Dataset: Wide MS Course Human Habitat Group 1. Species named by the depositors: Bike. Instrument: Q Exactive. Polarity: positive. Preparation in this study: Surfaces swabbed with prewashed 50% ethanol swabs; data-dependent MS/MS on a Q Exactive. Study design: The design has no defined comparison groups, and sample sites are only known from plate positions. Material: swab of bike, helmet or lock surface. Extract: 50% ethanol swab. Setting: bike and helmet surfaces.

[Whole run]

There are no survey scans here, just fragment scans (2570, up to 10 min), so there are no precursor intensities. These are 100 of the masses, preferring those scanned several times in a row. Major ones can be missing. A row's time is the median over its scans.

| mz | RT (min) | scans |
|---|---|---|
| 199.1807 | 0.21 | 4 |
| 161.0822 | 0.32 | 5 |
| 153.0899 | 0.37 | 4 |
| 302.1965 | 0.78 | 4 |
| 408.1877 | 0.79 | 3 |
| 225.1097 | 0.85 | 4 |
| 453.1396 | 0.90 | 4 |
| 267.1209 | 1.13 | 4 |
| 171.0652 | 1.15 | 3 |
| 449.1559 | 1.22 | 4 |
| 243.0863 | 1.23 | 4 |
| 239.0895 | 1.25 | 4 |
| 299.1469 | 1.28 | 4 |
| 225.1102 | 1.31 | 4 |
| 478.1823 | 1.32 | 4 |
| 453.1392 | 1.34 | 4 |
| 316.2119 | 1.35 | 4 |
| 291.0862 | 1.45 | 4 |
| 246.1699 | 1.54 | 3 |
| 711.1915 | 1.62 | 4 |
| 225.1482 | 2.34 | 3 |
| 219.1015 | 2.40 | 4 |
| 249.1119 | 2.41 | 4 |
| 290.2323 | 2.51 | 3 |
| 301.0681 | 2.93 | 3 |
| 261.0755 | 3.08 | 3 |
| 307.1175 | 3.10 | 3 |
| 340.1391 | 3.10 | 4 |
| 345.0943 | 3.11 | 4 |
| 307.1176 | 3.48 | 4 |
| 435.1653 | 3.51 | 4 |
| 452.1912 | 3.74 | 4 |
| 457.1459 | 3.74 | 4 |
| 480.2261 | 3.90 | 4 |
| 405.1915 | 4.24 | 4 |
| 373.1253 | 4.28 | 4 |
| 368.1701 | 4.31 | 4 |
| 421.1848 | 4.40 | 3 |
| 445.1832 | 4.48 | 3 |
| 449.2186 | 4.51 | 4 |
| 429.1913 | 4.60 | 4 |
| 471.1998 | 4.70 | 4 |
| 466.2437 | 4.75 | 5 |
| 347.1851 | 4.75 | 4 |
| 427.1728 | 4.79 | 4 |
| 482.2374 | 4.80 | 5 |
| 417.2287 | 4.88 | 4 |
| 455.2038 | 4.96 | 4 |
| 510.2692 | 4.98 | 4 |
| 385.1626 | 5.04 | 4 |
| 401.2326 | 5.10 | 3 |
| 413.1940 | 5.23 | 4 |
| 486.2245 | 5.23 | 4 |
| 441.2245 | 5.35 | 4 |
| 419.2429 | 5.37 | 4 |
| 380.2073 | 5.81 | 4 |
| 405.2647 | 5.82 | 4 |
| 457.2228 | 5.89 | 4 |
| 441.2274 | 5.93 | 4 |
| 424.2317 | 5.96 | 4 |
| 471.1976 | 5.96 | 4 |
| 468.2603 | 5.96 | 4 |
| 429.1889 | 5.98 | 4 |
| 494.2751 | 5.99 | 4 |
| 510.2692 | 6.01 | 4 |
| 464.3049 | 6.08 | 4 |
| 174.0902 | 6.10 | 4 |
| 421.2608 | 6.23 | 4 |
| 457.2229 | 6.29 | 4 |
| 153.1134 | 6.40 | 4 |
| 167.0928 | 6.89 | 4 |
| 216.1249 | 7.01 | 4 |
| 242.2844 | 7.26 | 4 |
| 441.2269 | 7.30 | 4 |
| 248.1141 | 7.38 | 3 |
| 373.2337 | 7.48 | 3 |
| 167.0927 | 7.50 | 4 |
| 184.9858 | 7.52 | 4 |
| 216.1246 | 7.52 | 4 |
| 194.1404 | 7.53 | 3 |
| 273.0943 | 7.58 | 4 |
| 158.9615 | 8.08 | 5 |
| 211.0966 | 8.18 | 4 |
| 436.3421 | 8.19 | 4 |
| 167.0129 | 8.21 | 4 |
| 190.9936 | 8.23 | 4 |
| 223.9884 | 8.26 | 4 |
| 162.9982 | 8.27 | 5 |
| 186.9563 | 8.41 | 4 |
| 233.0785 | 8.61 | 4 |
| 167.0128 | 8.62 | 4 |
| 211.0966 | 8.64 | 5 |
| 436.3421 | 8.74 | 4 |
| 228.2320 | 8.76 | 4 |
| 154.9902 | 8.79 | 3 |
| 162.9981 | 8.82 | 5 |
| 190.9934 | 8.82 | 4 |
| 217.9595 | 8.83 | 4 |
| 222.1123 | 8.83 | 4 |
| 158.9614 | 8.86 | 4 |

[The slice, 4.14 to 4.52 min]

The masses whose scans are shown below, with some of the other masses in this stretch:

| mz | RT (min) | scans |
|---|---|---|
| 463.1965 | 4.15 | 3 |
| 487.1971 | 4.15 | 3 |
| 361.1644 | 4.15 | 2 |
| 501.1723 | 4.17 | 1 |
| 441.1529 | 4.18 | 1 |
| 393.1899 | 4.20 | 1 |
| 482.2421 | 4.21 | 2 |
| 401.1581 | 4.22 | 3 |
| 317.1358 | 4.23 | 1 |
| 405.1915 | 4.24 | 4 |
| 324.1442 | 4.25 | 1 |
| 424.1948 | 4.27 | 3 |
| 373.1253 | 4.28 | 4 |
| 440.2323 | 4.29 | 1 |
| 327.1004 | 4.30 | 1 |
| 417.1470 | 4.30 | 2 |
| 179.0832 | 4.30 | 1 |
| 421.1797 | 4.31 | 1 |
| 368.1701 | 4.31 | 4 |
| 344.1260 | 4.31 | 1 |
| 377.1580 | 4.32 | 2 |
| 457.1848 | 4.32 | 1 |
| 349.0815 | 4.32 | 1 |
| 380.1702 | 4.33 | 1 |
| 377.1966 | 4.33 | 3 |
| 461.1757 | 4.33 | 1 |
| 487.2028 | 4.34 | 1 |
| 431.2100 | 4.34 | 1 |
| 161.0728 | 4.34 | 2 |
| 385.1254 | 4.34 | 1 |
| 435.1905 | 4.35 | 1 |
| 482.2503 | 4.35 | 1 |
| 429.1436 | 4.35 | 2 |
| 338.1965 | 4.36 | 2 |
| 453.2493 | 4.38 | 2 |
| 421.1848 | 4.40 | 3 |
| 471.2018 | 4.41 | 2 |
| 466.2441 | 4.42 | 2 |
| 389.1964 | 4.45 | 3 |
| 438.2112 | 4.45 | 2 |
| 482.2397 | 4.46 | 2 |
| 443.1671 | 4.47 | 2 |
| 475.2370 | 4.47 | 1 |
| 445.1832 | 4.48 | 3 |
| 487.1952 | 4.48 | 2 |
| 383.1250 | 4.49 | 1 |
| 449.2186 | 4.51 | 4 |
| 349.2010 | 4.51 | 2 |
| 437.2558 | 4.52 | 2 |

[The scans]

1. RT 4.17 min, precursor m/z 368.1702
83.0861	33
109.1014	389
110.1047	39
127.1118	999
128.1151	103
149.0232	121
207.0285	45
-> Likely formula C18H22O7 ([M+NH4]+, ion C18H26NO7+).
Peak formulas, by exact mass:
- m/z 109.1014 C8H13+
- m/z 127.1118 C8H15O+
- m/z 207.0285 C10H7O5+

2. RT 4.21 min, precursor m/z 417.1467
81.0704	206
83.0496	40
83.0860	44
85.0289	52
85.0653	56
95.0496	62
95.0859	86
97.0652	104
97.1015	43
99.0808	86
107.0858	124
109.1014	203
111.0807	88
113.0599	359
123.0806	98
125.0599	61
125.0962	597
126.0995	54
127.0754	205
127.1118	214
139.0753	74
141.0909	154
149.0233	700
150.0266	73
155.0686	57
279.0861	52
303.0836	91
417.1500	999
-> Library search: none. Ranked ion formulas (unconfirmed): C15H26N2NaO10+, score 0.15. By mass alone: 141.0909 C8H13O2+, 127.1118 C8H15O+, 127.0754 C7H11O2+, 125.0599 C7H9O2+, 113.0599 C6H9O2+, 111.0807 C7H11O+, 109.1014 C8H13+, 107.0858 C8H11+, 99.0808 C6H11O+, 97.1015 C7H13+, 97.0652 C6H9O+, 95.0859 C7H11+, 95.0496 C6H7O+, 85.0653 C5H9O+, 85.0289 C4H5O2+, 83.0860 C6H11+, 83.0496 C5H7O+, 81.0704 C6H9+.

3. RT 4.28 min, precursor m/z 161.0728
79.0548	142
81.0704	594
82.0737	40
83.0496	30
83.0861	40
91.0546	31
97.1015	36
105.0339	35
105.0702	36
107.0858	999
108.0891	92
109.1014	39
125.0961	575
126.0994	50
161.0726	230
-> Likely formula C8H13ClO ([M+H]+, ion C8H14ClO+). Likely class: Organooxygen compounds.
Peak formulas, by exact mass:
- m/z 79.0548 C6H7+
- m/z 81.0704 C6H9+
- m/z 83.0861 C6H11+
- m/z 107.0858 C8H11+
- m/z 161.0726 C8H14ClO+ (precursor)

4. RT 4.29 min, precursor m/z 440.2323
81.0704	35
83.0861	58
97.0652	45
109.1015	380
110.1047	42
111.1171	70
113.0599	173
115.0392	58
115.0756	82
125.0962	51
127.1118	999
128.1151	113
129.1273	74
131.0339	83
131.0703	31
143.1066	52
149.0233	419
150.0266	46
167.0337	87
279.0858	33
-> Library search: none. Ranked ion formulas (unconfirmed): C19H38NO8S+, score 0.11. By mass alone: 143.1066 C8H15O2+, 129.1273 C8H17O+, 127.1118 C8H15O+, 115.0756 C6H11O2+, 115.0392 C5H7O3+, 113.0599 C6H9O2+, 111.1171 C8H15+, 109.1015 C8H13+, 83.0861 C6H11+.

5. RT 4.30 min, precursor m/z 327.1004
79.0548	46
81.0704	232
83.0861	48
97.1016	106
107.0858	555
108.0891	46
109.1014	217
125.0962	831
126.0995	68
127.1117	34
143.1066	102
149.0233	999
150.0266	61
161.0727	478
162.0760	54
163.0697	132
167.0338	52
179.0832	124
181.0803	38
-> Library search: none. No formula scored well. By mass alone: 143.1066 C8H15O2+, 109.1014 C8H13+, 107.0858 C8H11+, 97.1016 C7H13+, 81.0704 C6H9+.

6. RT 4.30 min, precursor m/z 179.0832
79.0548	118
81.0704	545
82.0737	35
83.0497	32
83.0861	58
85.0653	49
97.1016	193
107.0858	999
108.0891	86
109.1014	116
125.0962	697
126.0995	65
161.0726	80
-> Likely formula C8H15ClO2 ([M+H]+, ion C8H16ClO2+).
Peak formulas, by exact mass:
- m/z 79.0548 C6H7+
- m/z 81.0704 C6H9+
- m/z 83.0861 C6H11+
- m/z 85.0653 C5H9O+
- m/z 97.1016 C7H13+
- m/z 107.0858 C8H11+
- m/z 109.1014 C8H13+
- m/z 161.0726 C8H14ClO+

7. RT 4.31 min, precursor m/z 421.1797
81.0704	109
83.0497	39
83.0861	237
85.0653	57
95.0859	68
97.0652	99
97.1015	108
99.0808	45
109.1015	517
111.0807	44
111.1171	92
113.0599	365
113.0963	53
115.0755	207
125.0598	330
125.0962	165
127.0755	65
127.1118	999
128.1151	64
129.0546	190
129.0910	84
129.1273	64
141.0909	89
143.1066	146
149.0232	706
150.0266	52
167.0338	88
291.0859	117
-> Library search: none. Ranked ion formulas (unconfirmed): C29H25O3+, score 0.67. Assuming C29H25O3+: assigned product ions: 141.0909 C8H13O2+, 129.0910 C7H13O2+, 129.0546 C6H9O3+, 127.0755 C7H11O2+, 125.0598 C7H9O2+, 115.0755 C6H11O2+, 113.0963 C7H13O+, 113.0599 C6H9O2+, 111.0807 C7H11O+, 109.1015 C8H13+, 99.0808 C6H11O+, 97.1015 C7H13+, 97.0652 C6H9O+, 95.0859 C7H11+, 85.0653 C5H9O+, 83.0861 C6H11+, 81.0704 C6H9+.

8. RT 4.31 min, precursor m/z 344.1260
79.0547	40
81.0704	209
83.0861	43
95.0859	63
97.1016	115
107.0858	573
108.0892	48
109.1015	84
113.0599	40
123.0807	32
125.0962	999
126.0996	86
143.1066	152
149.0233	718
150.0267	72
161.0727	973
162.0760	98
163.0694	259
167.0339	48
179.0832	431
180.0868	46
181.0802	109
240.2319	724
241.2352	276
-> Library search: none. No formula scored well. By mass alone: 143.1066 C8H15O2+, 109.1015 C8H13+, 107.0858 C8H11+, 97.1016 C7H13+, 95.0859 C7H11+, 81.0704 C6H9+.

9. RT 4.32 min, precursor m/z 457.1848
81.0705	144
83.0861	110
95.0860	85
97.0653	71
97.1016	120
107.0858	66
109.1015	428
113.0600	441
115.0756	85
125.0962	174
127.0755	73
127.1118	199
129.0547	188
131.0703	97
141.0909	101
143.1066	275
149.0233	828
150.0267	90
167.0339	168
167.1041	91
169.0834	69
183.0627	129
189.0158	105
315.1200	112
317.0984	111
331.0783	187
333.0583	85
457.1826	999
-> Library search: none. No formula scored well. By mass alone: 143.1066 C8H15O2+, 141.0909 C8H13O2+, 131.0703 C6H11O3+, 129.0547 C6H9O3+, 127.1118 C8H15O+, 127.0755 C7H11O2+, 115.0756 C6H11O2+, 113.0600 C6H9O2+, 109.1015 C8H13+, 107.0858 C8H11+, 97.1016 C7H13+, 97.0653 C6H9O+, 95.0860 C7H11+, 83.0861 C6H11+, 81.0705 C6H9+.

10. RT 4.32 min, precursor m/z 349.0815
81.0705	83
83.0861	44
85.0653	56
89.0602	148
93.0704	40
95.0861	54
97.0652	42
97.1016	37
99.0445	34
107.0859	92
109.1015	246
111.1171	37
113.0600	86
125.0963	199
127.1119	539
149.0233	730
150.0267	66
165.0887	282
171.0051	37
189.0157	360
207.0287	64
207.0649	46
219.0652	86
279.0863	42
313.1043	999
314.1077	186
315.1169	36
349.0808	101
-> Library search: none. Ranked ion formulas (unconfirmed): C16H19ClNaO5+, score 0.08. Mass differences fit HCl to 313.1043. By mass alone: 127.1119 C8H15O+, 113.0600 C6H9O2+, 109.1015 C8H13+, 107.0859 C8H11+, 95.0861 C7H11+, 89.0602 C4H9O2+, 85.0653 C5H9O+, 81.0705 C6H9+.

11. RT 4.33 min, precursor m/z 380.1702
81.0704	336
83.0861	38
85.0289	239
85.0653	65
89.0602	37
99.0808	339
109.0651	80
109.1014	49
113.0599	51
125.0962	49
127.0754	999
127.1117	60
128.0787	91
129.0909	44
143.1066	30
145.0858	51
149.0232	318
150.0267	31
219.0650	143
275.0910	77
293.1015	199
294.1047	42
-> Likely formula C19H22O7 ([M+NH4]+, ion C19H26NO7+).
Peak formulas, by exact mass:
- m/z 81.0704 C6H9+
- m/z 85.0289 C4H5O2+
- m/z 85.0653 C5H9O+
- m/z 99.0808 C6H11O+
- m/z 109.0651 C7H9O+
- m/z 109.1014 C8H13+
- m/z 113.0599 C6H9O2+
- m/z 127.0754 C7H11O2+
- m/z 127.1117 C8H15O+
- m/z 129.0909 C7H13O2+
- m/z 145.0858 C7H13O3+
- m/z 219.0650 C12H11O4+
- m/z 275.0910 C15H15O5+
- m/z 293.1015 C15H17O6+

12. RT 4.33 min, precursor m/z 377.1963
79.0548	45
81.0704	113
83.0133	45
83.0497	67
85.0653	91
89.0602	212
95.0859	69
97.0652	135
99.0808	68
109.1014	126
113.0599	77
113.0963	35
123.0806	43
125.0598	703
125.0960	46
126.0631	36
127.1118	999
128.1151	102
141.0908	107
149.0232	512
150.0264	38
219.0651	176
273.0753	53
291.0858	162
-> Ion formula probably C21H29O6+. The call may need more than this one scan.
Peak formulas, by exact mass:
- m/z 79.0548 C6H7+
- m/z 81.0704 C6H9+
- m/z 83.0133 C4H3O2+
- m/z 83.0497 C5H7O+
- m/z 85.0653 C5H9O+
- m/z 95.0859 C7H11+
- m/z 97.0652 C6H9O+
- m/z 99.0808 C6H11O+
- m/z 109.1014 C8H13+
- m/z 113.0599 C6H9O2+
- m/z 125.0598 C7H9O2+
- m/z 127.1118 C8H15O+
- m/z 141.0908 C8H13O2+
- m/z 219.0651 C12H11O4+
- m/z 291.0858 C15H15O6+

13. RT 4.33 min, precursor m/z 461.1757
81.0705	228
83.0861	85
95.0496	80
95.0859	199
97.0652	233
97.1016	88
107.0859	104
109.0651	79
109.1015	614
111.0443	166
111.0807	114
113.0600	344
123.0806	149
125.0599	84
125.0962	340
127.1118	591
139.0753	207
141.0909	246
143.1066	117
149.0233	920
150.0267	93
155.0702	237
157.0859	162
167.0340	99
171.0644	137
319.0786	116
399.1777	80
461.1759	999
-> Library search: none. Ranked ion formulas (unconfirmed): C19H29N2O11+, score 0.73. If right, neutral C19H28N2O11, [M+H]+. Assuming C19H29N2O11+: fragment formulas: 399.1777 C18H27N2O8+, 319.0786 C11H15N2O9+, 171.0644 C8H11O4+, 167.0340 C8H7O4+, 157.0859 C8H13O3+, 155.0702 C8H11O3+, 143.1066 C8H15O2+, 141.0909 C8H13O2+, 139.0753 C8H11O2+, 127.1118 C8H15O+, 125.0599 C7H9O2+, 113.0600 C6H9O2+, 111.0807 C7H11O+, 111.0443 C6H7O2+, 109.1015 C8H13+, 109.0651 C7H9O+, 107.0859 C8H11+, 97.1016 C7H13+, 97.0652 C6H9O+, 95.0859 C7H11+, 95.0496 C6H7O+, 83.0861 C6H11+, 81.0705 C6H9+.

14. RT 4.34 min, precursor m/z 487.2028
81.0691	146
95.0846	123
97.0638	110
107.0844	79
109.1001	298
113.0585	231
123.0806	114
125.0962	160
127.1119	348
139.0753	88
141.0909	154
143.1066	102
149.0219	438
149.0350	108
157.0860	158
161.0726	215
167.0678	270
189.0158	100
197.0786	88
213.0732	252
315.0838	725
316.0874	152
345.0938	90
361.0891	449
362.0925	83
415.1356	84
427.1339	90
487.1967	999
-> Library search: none. No formula scored well. By mass alone: 157.0860 C8H13O3+, 143.1066 C8H15O2+, 141.0909 C8H13O2+, 127.1119 C8H15O+, 81.0691 C6H9+.

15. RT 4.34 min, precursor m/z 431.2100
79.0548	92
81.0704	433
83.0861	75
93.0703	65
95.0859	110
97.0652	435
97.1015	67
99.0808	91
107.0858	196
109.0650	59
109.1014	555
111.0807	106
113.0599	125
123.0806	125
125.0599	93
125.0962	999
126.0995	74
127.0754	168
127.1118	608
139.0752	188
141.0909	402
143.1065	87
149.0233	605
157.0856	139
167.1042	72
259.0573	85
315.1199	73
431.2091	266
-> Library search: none. Ranked ion formulas (unconfirmed): C21H35O7S+, score 0.76. Assuming C21H35O7S+: fragments: 157.0856 C8H13O3+, 143.1065 C8H15O2+, 141.0909 C8H13O2+, 139.0752 C8H11O2+, 127.1118 C8H15O+, 127.0754 C7H11O2+, 125.0599 C7H9O2+, 113.0599 C6H9O2+, 111.0807 C7H11O+, 109.1014 C8H13+, 109.0650 C7H9O+, 107.0858 C8H11+, 99.0808 C6H11O+, 97.1015 C7H13+, 97.0652 C6H9O+, 95.0859 C7H11+, 93.0703 C7H9+, 83.0861 C6H11+, 81.0704 C6H9+, 79.0548 C6H7+.

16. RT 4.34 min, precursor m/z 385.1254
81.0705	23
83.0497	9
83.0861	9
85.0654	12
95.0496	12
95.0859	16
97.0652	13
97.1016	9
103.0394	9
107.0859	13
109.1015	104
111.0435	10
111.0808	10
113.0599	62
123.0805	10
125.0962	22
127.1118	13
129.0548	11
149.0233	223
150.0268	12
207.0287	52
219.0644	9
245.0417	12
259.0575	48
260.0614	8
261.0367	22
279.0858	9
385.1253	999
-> Elutes with scan 11, and together they fit one molecule, C19H22O7, as [M+NH4]+ there and [M+Na]+ here. So this ion is probably C19H22NaO7+.
Peak formulas, by exact mass:
- m/z 81.0705 C6H9+
- m/z 83.0861 C6H11+
- m/z 85.0654 C5H9O+
- m/z 95.0496 C6H7O+
- m/z 95.0859 C7H11+
- m/z 97.0652 C6H9O+
- m/z 97.1016 C7H13+
- m/z 107.0859 C8H11+
- m/z 109.1015 C8H13+
- m/z 111.0435 C6H7O2+
- m/z 111.0808 C7H11O+
- m/z 113.0599 C6H9O2+
- m/z 127.1118 C8H15O+
- m/z 129.0548 C6H9O3+
- m/z 207.0287 C10H7O5+
- m/z 219.0644 C12H11O4+
- m/z 245.0417 C11H10NaO5+
- m/z 259.0575 C12H12NaO5+
- m/z 261.0367 C11H10NaO6+
- m/z 385.1253 C19H22NaO7+ (precursor)

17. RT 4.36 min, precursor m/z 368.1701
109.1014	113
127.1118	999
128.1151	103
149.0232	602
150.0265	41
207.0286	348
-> Likely formula C18H22O7 ([M+NH4]+, ion C18H26NO7+). Likely class: Benzene and substituted derivatives.
Peak formulas, by exact mass:
- m/z 109.1014 C8H13+
- m/z 127.1118 C8H15O+
- m/z 207.0286 C10H7O5+

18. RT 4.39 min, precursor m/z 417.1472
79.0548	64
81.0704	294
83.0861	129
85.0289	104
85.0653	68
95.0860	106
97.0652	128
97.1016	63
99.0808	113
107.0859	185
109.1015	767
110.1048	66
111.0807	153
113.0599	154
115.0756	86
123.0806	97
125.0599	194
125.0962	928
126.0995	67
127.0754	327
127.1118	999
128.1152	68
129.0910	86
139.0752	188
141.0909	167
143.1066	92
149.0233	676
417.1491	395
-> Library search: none. Ranked ion formulas (unconfirmed): C29H21O3+, score 0.12. By mass alone: 143.1066 C8H15O2+, 141.0909 C8H13O2+, 129.0910 C7H13O2+, 127.1118 C8H15O+, 127.0754 C7H11O2+, 125.0599 C7H9O2+, 115.0756 C6H11O2+, 113.0599 C6H9O2+, 111.0807 C7H11O+, 109.1015 C8H13+, 107.0859 C8H11+, 99.0808 C6H11O+, 97.1016 C7H13+, 97.0652 C6H9O+, 95.0860 C7H11+, 85.0653 C5H9O+, 85.0289 C4H5O2+, 83.0861 C6H11+, 81.0704 C6H9+, 79.0548 C6H7+.

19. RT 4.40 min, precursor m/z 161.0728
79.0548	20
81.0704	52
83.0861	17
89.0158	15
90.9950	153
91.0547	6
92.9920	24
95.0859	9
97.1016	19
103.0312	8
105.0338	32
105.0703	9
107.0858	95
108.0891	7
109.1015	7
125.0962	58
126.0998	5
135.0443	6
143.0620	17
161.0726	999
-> Appears at about the same time as scan 6, and the two masses fit one molecule, C8H15ClO2, as [M+H]+ there and [M+H-H2O]+ here. The ion is then C8H14ClO+.
Peak formulas, by exact mass:
- m/z 79.0548 C6H7+
- m/z 81.0704 C6H9+
- m/z 83.0861 C6H11+
- m/z 89.0158 C4H6Cl+
- m/z 90.9950 C3H4ClO+
- m/z 95.0859 C7H11+
- m/z 97.1016 C7H13+
- m/z 103.0312 C5H8Cl+
- m/z 107.0858 C8H11+
- m/z 109.1015 C8H13+
- m/z 143.0620 C8H12Cl+
- m/z 161.0726 C8H14ClO+ (precursor)

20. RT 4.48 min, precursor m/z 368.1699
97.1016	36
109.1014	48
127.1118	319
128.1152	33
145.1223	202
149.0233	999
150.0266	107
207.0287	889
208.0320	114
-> Likely formula C18H22O7 ([M+NH4]+, ion C18H26NO7+). Likely class: Benzene and substituted derivatives.
Peak formulas, by exact mass:
- m/z 109.1014 C8H13+
- m/z 127.1118 C8H15O+
- m/z 145.1223 C8H17O2+
- m/z 207.0287 C10H7O5+

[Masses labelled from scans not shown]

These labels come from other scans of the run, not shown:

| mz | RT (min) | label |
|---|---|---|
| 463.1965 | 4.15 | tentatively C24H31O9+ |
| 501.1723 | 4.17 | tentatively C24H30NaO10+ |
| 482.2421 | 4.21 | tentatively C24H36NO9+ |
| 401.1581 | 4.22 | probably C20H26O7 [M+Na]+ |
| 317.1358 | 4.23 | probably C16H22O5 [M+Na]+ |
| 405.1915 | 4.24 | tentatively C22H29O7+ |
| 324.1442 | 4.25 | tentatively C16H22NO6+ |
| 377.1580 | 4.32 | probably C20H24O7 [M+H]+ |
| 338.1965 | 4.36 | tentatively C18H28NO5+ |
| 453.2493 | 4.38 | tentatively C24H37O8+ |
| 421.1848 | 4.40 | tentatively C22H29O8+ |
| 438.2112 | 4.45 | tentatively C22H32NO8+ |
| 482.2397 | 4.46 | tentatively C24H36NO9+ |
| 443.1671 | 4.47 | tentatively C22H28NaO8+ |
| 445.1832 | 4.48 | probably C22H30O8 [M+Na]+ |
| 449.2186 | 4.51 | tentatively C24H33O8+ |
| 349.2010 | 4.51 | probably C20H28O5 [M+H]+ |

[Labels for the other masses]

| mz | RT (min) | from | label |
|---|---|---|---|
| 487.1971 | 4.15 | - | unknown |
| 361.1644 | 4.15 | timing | probably [M+H-H2O]+ of the molecule that gives 401.1581 (C20H26O7) |
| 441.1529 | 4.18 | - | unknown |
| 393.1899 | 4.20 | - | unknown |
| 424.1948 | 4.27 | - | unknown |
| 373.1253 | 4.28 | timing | probably [M+Na]+ of the molecule that gives 368.1701 (C18H22O7) |
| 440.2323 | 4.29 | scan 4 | unknown |
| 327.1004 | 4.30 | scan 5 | unknown |
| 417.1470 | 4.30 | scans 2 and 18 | unknown |
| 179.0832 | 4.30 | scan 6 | probably C8H15ClO2 [M+H]+ |
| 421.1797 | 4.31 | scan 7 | unknown |
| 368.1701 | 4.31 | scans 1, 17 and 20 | probably C18H22O7 [M+NH4]+ |
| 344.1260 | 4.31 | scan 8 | unknown |
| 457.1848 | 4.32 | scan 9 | unknown |
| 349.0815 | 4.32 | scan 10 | unknown |
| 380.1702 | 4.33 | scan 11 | probably C19H22O7 [M+NH4]+ |
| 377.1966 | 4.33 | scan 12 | tentatively C21H29O6+ |
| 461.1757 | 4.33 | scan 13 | unknown |
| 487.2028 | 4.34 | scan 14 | unknown |
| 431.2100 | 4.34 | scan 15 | unknown |
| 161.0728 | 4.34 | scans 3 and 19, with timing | probably [M+H-H2O]+ of the molecule that gives 179.0832 (C8H15ClO2) |
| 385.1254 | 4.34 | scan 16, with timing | probably [M+Na]+ of the molecule that gives 380.1702 (C19H22O7) |
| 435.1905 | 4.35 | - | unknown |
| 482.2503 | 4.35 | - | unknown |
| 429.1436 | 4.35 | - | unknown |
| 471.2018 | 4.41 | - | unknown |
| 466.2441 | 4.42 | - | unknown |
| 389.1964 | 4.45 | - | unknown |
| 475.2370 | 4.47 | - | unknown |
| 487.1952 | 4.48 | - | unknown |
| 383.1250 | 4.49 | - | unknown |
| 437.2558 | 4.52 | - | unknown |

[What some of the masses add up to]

- At 4.22 min, 2 masses probably come from one molecule, C20H26O7: 401.1581 [M+Na]+ and 361.1644 [M+H-H2O]+.
- At 4.30 min, 2 masses probably come from one molecule, C8H15ClO2: 179.0832 [M+H]+ and 161.0728 [M+H-H2O]+.
- At 4.31 min, 2 masses probably come from one molecule, C18H22O7: 368.1701 [M+NH4]+ and 373.1253 [M+Na]+.
- At 4.33 min, 2 masses probably come from one molecule, C19H22O7: 380.1702 [M+NH4]+ and 385.1254 [M+Na]+.